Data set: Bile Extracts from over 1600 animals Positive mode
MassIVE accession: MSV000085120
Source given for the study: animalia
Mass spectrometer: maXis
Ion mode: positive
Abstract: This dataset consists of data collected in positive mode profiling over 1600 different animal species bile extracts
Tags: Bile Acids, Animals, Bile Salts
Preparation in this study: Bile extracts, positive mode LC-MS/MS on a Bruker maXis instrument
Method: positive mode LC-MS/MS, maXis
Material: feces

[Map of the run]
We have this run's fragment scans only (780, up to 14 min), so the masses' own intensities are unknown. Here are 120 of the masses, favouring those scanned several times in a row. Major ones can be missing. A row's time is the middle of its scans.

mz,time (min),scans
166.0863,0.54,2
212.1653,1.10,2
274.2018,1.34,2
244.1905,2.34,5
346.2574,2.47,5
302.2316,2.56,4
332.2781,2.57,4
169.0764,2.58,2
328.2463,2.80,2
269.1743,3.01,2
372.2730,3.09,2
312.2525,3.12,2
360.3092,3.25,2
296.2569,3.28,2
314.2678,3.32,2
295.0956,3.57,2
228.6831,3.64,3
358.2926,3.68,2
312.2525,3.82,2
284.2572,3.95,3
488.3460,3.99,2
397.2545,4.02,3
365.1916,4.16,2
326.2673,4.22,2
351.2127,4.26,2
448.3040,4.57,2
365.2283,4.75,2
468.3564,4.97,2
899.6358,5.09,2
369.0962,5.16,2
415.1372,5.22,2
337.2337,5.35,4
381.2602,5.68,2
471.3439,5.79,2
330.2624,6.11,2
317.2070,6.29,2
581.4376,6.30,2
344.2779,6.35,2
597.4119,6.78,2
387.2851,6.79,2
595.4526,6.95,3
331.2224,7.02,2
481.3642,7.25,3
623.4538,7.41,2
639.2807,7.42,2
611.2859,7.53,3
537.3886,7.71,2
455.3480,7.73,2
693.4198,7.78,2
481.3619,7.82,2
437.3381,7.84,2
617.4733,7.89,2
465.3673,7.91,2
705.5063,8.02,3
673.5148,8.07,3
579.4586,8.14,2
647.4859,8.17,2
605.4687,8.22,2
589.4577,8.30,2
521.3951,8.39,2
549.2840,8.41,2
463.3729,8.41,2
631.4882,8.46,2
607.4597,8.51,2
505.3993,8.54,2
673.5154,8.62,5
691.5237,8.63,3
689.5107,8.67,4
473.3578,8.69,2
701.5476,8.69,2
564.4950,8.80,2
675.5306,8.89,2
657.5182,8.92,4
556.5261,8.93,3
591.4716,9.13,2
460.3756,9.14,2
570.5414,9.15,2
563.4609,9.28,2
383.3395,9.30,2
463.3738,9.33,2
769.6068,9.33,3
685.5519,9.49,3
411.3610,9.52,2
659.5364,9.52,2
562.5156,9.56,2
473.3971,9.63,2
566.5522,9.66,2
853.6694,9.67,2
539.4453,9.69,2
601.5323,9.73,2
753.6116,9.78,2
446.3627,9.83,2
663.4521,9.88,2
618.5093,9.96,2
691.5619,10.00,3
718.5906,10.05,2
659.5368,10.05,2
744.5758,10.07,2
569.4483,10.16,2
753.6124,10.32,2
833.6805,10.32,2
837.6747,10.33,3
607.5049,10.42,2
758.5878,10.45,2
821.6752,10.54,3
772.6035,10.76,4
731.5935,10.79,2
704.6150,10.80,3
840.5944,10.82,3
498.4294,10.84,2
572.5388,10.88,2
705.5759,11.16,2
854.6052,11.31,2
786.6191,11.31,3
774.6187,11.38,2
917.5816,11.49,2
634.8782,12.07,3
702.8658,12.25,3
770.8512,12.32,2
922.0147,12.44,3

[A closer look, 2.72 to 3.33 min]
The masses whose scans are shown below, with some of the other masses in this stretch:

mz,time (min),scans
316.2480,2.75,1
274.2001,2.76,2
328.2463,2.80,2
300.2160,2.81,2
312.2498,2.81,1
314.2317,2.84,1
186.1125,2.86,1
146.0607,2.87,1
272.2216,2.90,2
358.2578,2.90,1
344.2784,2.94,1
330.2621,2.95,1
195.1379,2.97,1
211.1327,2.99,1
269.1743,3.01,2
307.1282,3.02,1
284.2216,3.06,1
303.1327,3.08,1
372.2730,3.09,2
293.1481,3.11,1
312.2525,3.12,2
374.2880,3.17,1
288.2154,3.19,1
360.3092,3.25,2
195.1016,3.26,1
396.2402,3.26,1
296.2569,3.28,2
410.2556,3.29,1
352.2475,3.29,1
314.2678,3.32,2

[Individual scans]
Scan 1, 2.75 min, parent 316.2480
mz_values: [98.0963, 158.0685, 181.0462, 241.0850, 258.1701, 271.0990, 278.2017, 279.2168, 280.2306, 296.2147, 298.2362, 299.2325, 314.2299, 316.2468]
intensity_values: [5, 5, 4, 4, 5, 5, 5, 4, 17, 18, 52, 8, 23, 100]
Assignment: Tentative composition C17H34NO4+.

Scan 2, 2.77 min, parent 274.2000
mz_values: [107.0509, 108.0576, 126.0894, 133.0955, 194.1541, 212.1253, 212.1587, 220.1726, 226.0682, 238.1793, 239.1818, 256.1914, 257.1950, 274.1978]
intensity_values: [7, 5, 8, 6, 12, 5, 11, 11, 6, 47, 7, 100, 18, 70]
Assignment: Likely formula C14H27NO4 ([M+H]+, ion C14H28NO4+).
Annotated peaks: 274.1978: C14H28NO4+ (precursor) | 256.1914: C14H26NO3+ loss of H2O | 238.1793: C14H24NO2+ loss of 2 H2O | 194.1541: C12H20NO+ | 126.0894: C7H12NO+

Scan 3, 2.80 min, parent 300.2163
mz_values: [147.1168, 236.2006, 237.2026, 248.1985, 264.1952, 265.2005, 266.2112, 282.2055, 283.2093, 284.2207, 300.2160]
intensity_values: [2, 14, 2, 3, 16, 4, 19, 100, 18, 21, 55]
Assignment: Tentative composition C16H30NO4+.
Annotated peaks: 300.2160: C16H30NO4+ (precursor) | 282.2055: C16H28NO3+ loss of H2O | 264.1952: C16H26NO2+ loss of 2 H2O | 236.2006: C15H26NO+ loss of CH2O2 + H2O

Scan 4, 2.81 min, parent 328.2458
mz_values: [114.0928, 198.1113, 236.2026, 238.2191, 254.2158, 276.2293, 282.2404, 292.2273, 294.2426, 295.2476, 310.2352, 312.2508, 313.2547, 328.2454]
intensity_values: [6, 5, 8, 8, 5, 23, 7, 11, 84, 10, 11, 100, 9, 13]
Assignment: Level 4: C18H33NO4 | [M+H]+.
Annotated peaks: 328.2454: C18H34NO4+ (precursor) | 310.2352: C18H32NO3+ loss of H2O | 292.2273: C18H30NO2+ loss of 2 H2O | 282.2404: C17H32NO2+ loss of CH2O2 | 236.2026: C15H26NO+ loss of C3H8O3 | 198.1113: C10H16NO3+ | 114.0928: C6H12NO+

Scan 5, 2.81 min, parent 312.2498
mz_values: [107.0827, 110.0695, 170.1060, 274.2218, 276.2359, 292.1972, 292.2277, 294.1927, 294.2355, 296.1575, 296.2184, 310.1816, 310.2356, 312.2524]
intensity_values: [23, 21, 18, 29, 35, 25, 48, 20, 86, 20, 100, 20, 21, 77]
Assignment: Tentative composition C18H34NO3+. The call may need more than this one scan. Some main peaks are unassigned, so the spectrum may be mixed.

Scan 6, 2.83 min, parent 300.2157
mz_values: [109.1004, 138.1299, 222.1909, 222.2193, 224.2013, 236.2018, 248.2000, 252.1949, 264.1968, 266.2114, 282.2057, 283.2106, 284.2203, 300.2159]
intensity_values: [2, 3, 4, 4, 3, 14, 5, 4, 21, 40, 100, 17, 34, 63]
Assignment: Tentative composition C16H30NO4+.
Annotated peaks: 282.2057: C16H28NO3+ loss of H2O | 264.1968: C16H26NO2+ loss of 2 H2O | 236.2018: C15H26NO+ loss of CH2O2 + H2O

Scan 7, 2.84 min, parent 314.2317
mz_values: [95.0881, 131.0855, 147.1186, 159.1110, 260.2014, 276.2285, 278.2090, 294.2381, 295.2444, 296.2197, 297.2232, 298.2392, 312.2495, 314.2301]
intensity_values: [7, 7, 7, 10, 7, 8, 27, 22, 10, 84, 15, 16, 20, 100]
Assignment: Tentative composition C17H32NO4+.
Annotated peaks: 314.2301: C17H32NO4+ (precursor) | 296.2197: C17H30NO3+ loss of H2O | 278.2090: C17H28NO2+ loss of 2 H2O | 260.2014: C17H26NO+ loss of 3 H2O | 131.0855: C10H11+

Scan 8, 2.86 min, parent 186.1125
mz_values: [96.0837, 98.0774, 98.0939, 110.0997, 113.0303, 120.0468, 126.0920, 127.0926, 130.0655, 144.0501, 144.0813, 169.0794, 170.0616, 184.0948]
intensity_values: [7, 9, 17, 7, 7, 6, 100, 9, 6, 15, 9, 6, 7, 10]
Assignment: Likely formula C9H15NO3 ([M+H]+, ion C9H16NO3+).
Annotated peaks: 126.0920: C7H12NO+ loss of C2H4O2

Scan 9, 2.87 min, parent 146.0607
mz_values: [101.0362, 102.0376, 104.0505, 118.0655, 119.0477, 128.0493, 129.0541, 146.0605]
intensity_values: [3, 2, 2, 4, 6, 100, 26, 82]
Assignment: Ion formula C9H8NO+; adduct and structure open.
Annotated peaks: 146.0605: C9H8NO+ (precursor) | 128.0493: C9H6N+ loss of H2O | 119.0477: C8H7O+ loss of HCN | 118.0655: C8H8N+ loss of CO

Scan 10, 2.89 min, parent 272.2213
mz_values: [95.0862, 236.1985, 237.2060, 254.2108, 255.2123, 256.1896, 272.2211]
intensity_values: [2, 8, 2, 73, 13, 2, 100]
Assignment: Tentatively COC(=O)CCCCCCCC1CCC(O)C(C)N1 (C15H29NO3, [M+H]+).
Annotated peaks: 272.2211: C15H30NO3+ (precursor) | 254.2108: C15H28NO2+ loss of H2O | 236.1985: C15H26NO+ loss of 2 H2O
Chance of each structure for C15H29NO3 [M+H]+: 0.50 COC(=O)CCCCCCCC1CCC(O)C(C)N1 | 0.50 other

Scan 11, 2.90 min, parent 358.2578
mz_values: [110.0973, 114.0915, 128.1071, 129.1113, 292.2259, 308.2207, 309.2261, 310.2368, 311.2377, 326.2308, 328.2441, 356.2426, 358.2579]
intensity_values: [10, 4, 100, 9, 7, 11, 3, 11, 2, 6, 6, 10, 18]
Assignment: Tentative composition C19H36NO5+.
Annotated peaks: 358.2579: C19H36NO5+ (precursor) | 326.2308: C18H32NO4+ loss of CH4O | 310.2368: C18H32NO3+ loss of CH4O2 | 308.2207: C18H30NO3+ | 292.2259: C18H30NO2+ | 128.1071: C7H14NO+ | 114.0915: C6H12NO+ | 110.0973: C7H12N+
Chance of each structure for C19H35NO5 [M+H]+: 0.13 Phomester C, CCCC(O)CC=CC(O)CCCC(=O)OCCCCCNC(C)=O | 0.04 CC(C)C#CCOCCOCCOCCOCCNC(=O)CC(C)C | 0.83 other

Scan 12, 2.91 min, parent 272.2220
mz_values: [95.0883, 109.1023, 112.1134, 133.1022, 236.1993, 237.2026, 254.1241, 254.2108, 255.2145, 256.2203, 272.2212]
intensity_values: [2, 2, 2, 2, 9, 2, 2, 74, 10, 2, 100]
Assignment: Likely formula C15H29NO3 ([M+H]+, ion C15H30NO3+).
Annotated peaks: 272.2212: C15H30NO3+ (precursor) | 254.2108: C15H28NO2+ loss of H2O | 236.1993: C15H26NO+ loss of 2 H2O
Chance of each structure for C15H29NO3 [M+H]+: 0.53 COC(=O)CCCCCCCC1CCC(O)C(C)N1 | 0.47 other

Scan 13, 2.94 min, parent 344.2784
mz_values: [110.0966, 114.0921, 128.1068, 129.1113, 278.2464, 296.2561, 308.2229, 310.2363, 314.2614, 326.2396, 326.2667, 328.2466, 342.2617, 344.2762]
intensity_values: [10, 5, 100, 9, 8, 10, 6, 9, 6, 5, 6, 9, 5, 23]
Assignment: Ion formula C19H38NO4+; adduct and structure open.
Annotated peaks: 344.2762: C19H38NO4+ (precursor) | 328.2466: C18H34NO4+ loss of CH4 | 326.2667: C19H36NO3+ loss of H2O | 310.2363: C18H32NO3+ | 296.2561: C18H34NO2+ loss of CH4O2 | 278.2464: C18H32NO+ | 128.1068: C7H14NO+ | 114.0921: C6H12NO+ | 110.0966: C7H12N+

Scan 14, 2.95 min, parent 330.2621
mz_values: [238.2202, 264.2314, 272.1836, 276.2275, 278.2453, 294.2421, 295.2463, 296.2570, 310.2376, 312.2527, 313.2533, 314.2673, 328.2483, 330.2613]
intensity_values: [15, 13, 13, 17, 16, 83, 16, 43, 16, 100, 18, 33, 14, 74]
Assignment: Formula only (level 4): C18H35NO4, [M+H]+.
Annotated peaks: 330.2613: C18H36NO4+ (precursor) | 312.2527: C18H34NO3+ loss of H2O | 294.2421: C18H32NO2+ loss of 2 H2O | 272.1836: C14H26NO4+ loss of C4H10 | 264.2314: C17H30NO+

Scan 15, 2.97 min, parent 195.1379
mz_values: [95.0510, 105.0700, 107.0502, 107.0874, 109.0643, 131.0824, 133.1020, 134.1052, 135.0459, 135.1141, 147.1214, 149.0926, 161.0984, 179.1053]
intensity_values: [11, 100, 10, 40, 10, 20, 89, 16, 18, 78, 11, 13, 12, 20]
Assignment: Likely formula C12H18O2 ([M+H]+, ion C12H19O2+).
Annotated peaks: 179.1053: C11H15O2+ loss of CH4 | 133.1020: C10H13+ loss of C2H6O2 | 109.0643: C7H9O+ loss of C5H10O | 107.0502: C7H7O+ loss of C5H12O | 105.0700: C8H9+ loss of C4H10O2
Chance of each structure for C12H18O2 [M+H]+: 0.25 C=C(C)C1CC=C(C)C(OC(C)=O)C1 | 0.09 Myrtenyl acetate, CC(=O)OCC1=CCC2CC1C2(C)C | 0.66 other

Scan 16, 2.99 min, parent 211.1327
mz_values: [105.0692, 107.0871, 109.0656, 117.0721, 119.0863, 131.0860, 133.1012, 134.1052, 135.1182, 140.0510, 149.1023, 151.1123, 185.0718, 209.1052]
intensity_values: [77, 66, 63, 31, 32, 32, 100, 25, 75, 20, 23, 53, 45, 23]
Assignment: Likely formula C12H18O3 ([M+H]+, ion C12H19O3+).
Annotated peaks: 151.1123: C10H15O+ loss of C2H4O2 | 135.1182: C10H15+ loss of C2H4O3 | 133.1012: C10H13+ loss of C2H6O3 | 131.0860: C10H11+ | 119.0863: C9H11+ loss of C3H8O3 | 109.0656: C7H9O+ | 107.0871: C8H11+ | 105.0692: C8H9+
Chance of each structure for C12H18O3 [M+H]+: 0.27 Jasmonic acid, CCC=CCC1C(=O)CCC1CC(=O)O | 0.03 Botryosphaerinone, CCC=CCC1CC(=O)CC1CC(=O)O | 0.03 CC1(C)C2CC3CC(=O)OCC3(C2)C1O | 0.67 other

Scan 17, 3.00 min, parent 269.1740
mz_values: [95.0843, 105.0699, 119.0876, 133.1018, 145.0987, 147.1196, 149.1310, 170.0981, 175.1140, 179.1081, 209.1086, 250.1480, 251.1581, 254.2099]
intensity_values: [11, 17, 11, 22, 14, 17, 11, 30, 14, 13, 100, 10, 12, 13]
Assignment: Tentative composition C15H25O4+. Some main peaks are unassigned, so the spectrum may be mixed.

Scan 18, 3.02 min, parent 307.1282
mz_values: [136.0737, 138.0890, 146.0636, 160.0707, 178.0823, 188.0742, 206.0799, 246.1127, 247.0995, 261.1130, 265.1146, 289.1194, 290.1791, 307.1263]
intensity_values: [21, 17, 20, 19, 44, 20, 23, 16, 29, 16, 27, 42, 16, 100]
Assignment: Precursor loses H2O to 289.1194.

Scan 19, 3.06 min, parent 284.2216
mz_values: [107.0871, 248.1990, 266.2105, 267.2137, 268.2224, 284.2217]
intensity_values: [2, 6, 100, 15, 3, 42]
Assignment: Ion formula C16H30NO3+; adduct and structure open.
Annotated peaks: 284.2217: C16H30NO3+ (precursor) | 266.2105: C16H28NO2+ loss of H2O | 248.1990: C16H26NO+ loss of 2 H2O

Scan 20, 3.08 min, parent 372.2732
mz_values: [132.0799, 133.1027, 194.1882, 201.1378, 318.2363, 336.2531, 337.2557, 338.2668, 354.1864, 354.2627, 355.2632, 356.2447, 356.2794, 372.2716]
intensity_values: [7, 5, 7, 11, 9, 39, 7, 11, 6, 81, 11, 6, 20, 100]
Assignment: Likely formula C20H37NO5 ([M+H]+, ion C20H38NO5+).
Annotated peaks: 372.2716: C20H38NO5+ (precursor) | 356.2447: C19H34NO5+ loss of CH4 | 354.2627: C20H36NO4+ loss of H2O | 336.2531: C20H34NO3+ loss of 2 H2O | 194.1882: C13H24N+ | 133.1027: C10H13+ | 132.0799: C9H10N+

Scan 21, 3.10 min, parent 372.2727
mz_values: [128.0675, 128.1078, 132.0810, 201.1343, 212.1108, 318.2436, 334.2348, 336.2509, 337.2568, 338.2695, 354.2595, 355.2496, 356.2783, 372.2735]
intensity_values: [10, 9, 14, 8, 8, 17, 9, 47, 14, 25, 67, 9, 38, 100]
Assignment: Tentative composition C20H38NO5+.

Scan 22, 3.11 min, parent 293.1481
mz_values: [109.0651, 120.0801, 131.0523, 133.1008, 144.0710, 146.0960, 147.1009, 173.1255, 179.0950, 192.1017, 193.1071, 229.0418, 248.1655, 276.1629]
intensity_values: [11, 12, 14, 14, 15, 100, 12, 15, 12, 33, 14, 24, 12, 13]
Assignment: Tentatively 2-acetamido-6-benzamidohexanoic acid, CC(=O)NC(CCCCNC(=O)c1ccccc1)C(=O)O (C15H20N2O4, [M+H]+). A better scan would help confirm this.
Annotated peaks: 192.1017: C11H14NO2+ | 146.0960: C10H12N+ | 133.1008: C10H13+ | 120.0801: C8H10N+ | 109.0651: C7H9O+
Chance of each structure for C15H20N2O4 [M+H]+: 0.65 2-acetamido-6-benzamidohexanoic acid, CC(=O)NC(CCCCNC(=O)c1ccccc1)C(=O)O | 0.35 other

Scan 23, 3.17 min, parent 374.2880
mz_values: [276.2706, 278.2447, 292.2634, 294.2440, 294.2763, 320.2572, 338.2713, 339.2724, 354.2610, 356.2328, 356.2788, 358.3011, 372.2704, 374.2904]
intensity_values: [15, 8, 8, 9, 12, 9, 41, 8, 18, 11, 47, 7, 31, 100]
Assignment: Tentative composition C20H40NO5+.
Annotated peaks: 374.2904: C20H40NO5+ (precursor) | 356.2788: C20H38NO4+ loss of H2O | 338.2713: C20H36NO3+ loss of 2 H2O | 320.2572: C20H34NO2+ loss of 3 H2O | 294.2763: C19H36NO+ loss of CH4O4 | 294.2440: C18H32NO2+ | 292.2634: C19H34NO+ | 278.2447: C18H32NO+ | 276.2706: C19H34N+

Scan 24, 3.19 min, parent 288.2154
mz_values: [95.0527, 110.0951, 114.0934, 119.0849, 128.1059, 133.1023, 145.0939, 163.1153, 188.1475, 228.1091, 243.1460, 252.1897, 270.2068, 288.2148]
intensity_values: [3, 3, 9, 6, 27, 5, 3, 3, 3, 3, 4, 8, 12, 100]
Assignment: Tentative composition C15H30NO4+.
Annotated peaks: 288.2148: C15H30NO4+ (precursor) | 270.2068: C15H28NO3+ loss of H2O | 133.1023: C10H13+ | 128.1059: C7H14NO+ | 119.0849: C9H11+ | 110.0951: C7H12N+

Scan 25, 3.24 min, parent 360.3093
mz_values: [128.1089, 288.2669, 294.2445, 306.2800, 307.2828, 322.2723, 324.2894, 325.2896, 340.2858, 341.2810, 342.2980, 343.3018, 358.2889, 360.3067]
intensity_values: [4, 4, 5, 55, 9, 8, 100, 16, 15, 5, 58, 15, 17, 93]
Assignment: Likely formula C20H41NO4 ([M+H]+, ion C20H42NO4+).
Annotated peaks: 360.3067: C20H42NO4+ (precursor) | 342.2980: C20H40NO3+ loss of H2O | 324.2894: C20H38NO2+ loss of 2 H2O | 306.2800: C20H36NO+ loss of 3 H2O | 294.2445: C18H32NO2+ | 288.2669: C20H34N+

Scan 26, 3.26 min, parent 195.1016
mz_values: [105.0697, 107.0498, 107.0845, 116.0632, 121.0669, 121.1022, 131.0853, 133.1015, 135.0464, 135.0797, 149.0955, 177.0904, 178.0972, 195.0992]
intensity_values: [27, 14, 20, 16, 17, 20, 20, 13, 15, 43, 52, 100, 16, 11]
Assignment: Likely formula C11H14O3 ([M+H]+, ion C11H15O3+).
Annotated peaks: 195.0992: C11H15O3+ (precursor) | 177.0904: C11H13O2+ loss of H2O | 149.0955: C10H13O+ loss of CH2O2 | 135.0797: C9H11O+ loss of C2H4O2 | 133.1015: C10H13+ loss of CH2O3 | 131.0853: C10H11+ loss of CH2O2 + H2O | 121.1022: C9H13+ loss of C2H2O3 | 107.0845: C8H11+ loss of C3H4O3 | 107.0498: C7H7O+ loss of C4H8O2 | 105.0697: C8H9+ loss of C3H6O3
Chance of each structure for C11H14O3 [M+H]+: 0.25 Dehydrololiolide, (R)-, CC1(C)CC(=O)CC2(C)OC(=O)C=C12 | 0.75 other

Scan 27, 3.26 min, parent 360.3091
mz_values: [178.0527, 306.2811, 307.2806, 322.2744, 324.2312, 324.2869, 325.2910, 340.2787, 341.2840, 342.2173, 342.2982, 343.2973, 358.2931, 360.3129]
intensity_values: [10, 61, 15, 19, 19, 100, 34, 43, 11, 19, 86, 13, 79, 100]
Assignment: Ranked ion formulas (unconfirmed): C20H42NO4+ 0.91. The first would be C20H41NO4 as [M+H]+. Under C20H42NO4+: fragments: 342.2982 C20H40NO3+, 324.2869 C20H38NO2+, 306.2811 C20H36NO+. Precursor loses H2O to 342.2982, 2 H2O to 324.2869, 3 H2O to 306.2811.

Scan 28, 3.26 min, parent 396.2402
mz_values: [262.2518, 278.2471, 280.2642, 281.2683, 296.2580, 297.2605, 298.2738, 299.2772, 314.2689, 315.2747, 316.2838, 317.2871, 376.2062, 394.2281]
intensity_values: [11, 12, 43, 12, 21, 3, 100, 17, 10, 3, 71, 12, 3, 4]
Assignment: Likely formula C18H37NO6S ([M+H]+, ion C18H38NO6S+).
Annotated peaks: 316.2838: C18H38NO3+ loss of SO3 | 314.2689: C18H36NO3+ loss of H2O3S | 298.2738: C18H36NO2+ loss of H2O4S | 296.2580: C18H34NO2+
Chance of each structure for C18H37NO6S [M+H]+: 0.27 CCCCCCCCCCCC=CCC(OS(=O)(=O)O)C(O)C(N)CO | 0.12 CC(C)CCCCCCCCC=CCC(OS(=O)(=O)O)C(O)C(N)CO | 0.61 other

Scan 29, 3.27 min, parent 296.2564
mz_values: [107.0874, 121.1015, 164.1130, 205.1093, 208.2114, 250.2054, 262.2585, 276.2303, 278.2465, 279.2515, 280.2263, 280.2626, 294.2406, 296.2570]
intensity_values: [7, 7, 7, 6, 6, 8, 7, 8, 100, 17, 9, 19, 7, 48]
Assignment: Tentative composition C18H34NO2+.
Annotated peaks: 296.2570: C18H34NO2+ (precursor) | 280.2263: C17H30NO2+ loss of CH4 | 278.2465: C18H32NO+ loss of H2O | 121.1015: C9H13+

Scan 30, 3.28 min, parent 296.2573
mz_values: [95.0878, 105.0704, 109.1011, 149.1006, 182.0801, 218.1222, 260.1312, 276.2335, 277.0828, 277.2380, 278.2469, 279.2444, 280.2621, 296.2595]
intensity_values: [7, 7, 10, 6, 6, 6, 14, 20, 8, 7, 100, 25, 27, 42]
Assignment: Ion formula C18H34NO2+; adduct and structure open.
Annotated peaks: 296.2595: C18H34NO2+ (precursor) | 278.2469: C18H32NO+ loss of H2O | 109.1011: C8H13+ | 105.0704: C8H9+

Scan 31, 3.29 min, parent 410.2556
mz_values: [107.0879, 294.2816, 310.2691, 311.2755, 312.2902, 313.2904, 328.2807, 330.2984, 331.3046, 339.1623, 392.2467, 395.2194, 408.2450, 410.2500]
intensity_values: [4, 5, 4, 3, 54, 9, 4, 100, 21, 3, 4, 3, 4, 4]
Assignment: Tentative composition C19H40NO6S+.
Annotated peaks: 392.2467: C19H38NO5S+ loss of H2O | 330.2984: C19H40NO3+ loss of SO3 | 312.2902: C19H38NO2+ loss of H2O4S

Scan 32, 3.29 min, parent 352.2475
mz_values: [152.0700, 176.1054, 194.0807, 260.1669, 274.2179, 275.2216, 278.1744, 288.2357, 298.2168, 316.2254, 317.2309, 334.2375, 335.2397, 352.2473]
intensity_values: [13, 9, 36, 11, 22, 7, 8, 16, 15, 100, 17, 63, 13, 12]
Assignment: Ion formula C20H34NO4+; adduct and structure open.
Annotated peaks: 352.2473: C20H34NO4+ (precursor) | 334.2375: C20H32NO3+ loss of H2O | 316.2254: C20H30NO2+ loss of 2 H2O | 298.2168: C20H28NO+ loss of 3 H2O | 278.1744: C16H24NO3+ loss of C4H10O | 274.2179: C18H28NO+ loss of C2H6O3 | 194.0807: C10H12NO3+ | 176.1054: C11H14NO+ | 152.0700: C8H10NO2+

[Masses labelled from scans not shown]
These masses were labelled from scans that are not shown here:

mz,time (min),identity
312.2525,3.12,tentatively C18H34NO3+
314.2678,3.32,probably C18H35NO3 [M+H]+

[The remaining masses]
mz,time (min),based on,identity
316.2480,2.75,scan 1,tentatively C17H34NO4+
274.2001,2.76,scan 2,probably C14H27NO4 [M+H]+
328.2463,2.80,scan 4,probably C18H33NO4 [M+H]+
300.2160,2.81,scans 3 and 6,tentatively C16H30NO4+
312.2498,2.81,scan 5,tentatively C18H34NO3+ (the spectrum may be mixed)
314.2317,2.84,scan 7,tentatively C17H32NO4+
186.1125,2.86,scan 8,probably C9H15NO3 [M+H]+
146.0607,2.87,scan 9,C9H8NO+
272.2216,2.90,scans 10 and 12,"tentatively COC(=O)CCCCCCCC1CCC(O)C(C)N1, C15H29NO3 [M+H]+"
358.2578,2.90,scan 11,tentatively C19H36NO5+
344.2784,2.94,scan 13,C19H38NO4+
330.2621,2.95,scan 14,probably C18H35NO4 [M+H]+
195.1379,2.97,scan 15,probably C12H18O2 [M+H]+
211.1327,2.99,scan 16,probably C12H18O3 [M+H]+
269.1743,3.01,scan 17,tentatively C15H25O4+ (the spectrum may be mixed)
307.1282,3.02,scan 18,no label
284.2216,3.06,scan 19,C16H30NO3+
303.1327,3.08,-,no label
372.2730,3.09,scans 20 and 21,probably C20H37NO5 [M+H]+
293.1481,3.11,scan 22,"tentatively 2-acetamido-6-benzamidohexanoic acid, C15H20N2O4 [M+H]+"
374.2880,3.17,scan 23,tentatively C20H40NO5+
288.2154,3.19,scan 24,tentatively C15H30NO4+
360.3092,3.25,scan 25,probably C20H41NO4 [M+H]+
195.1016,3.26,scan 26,probably C11H14O3 [M+H]+
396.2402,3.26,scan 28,probably C18H37NO6S [M+H]+
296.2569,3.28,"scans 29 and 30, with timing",probably [M+H-H2O]+ of the molecule that gives 314.2678 (C18H35NO3)
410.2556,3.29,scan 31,tentatively C19H40NO6S+
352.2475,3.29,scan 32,C20H34NO4+

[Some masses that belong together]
- At 3.32 min, 2 masses probably come from one molecule, C18H35NO3: 314.2678 [M+H]+ and 296.2569 [M+H-H2O]+.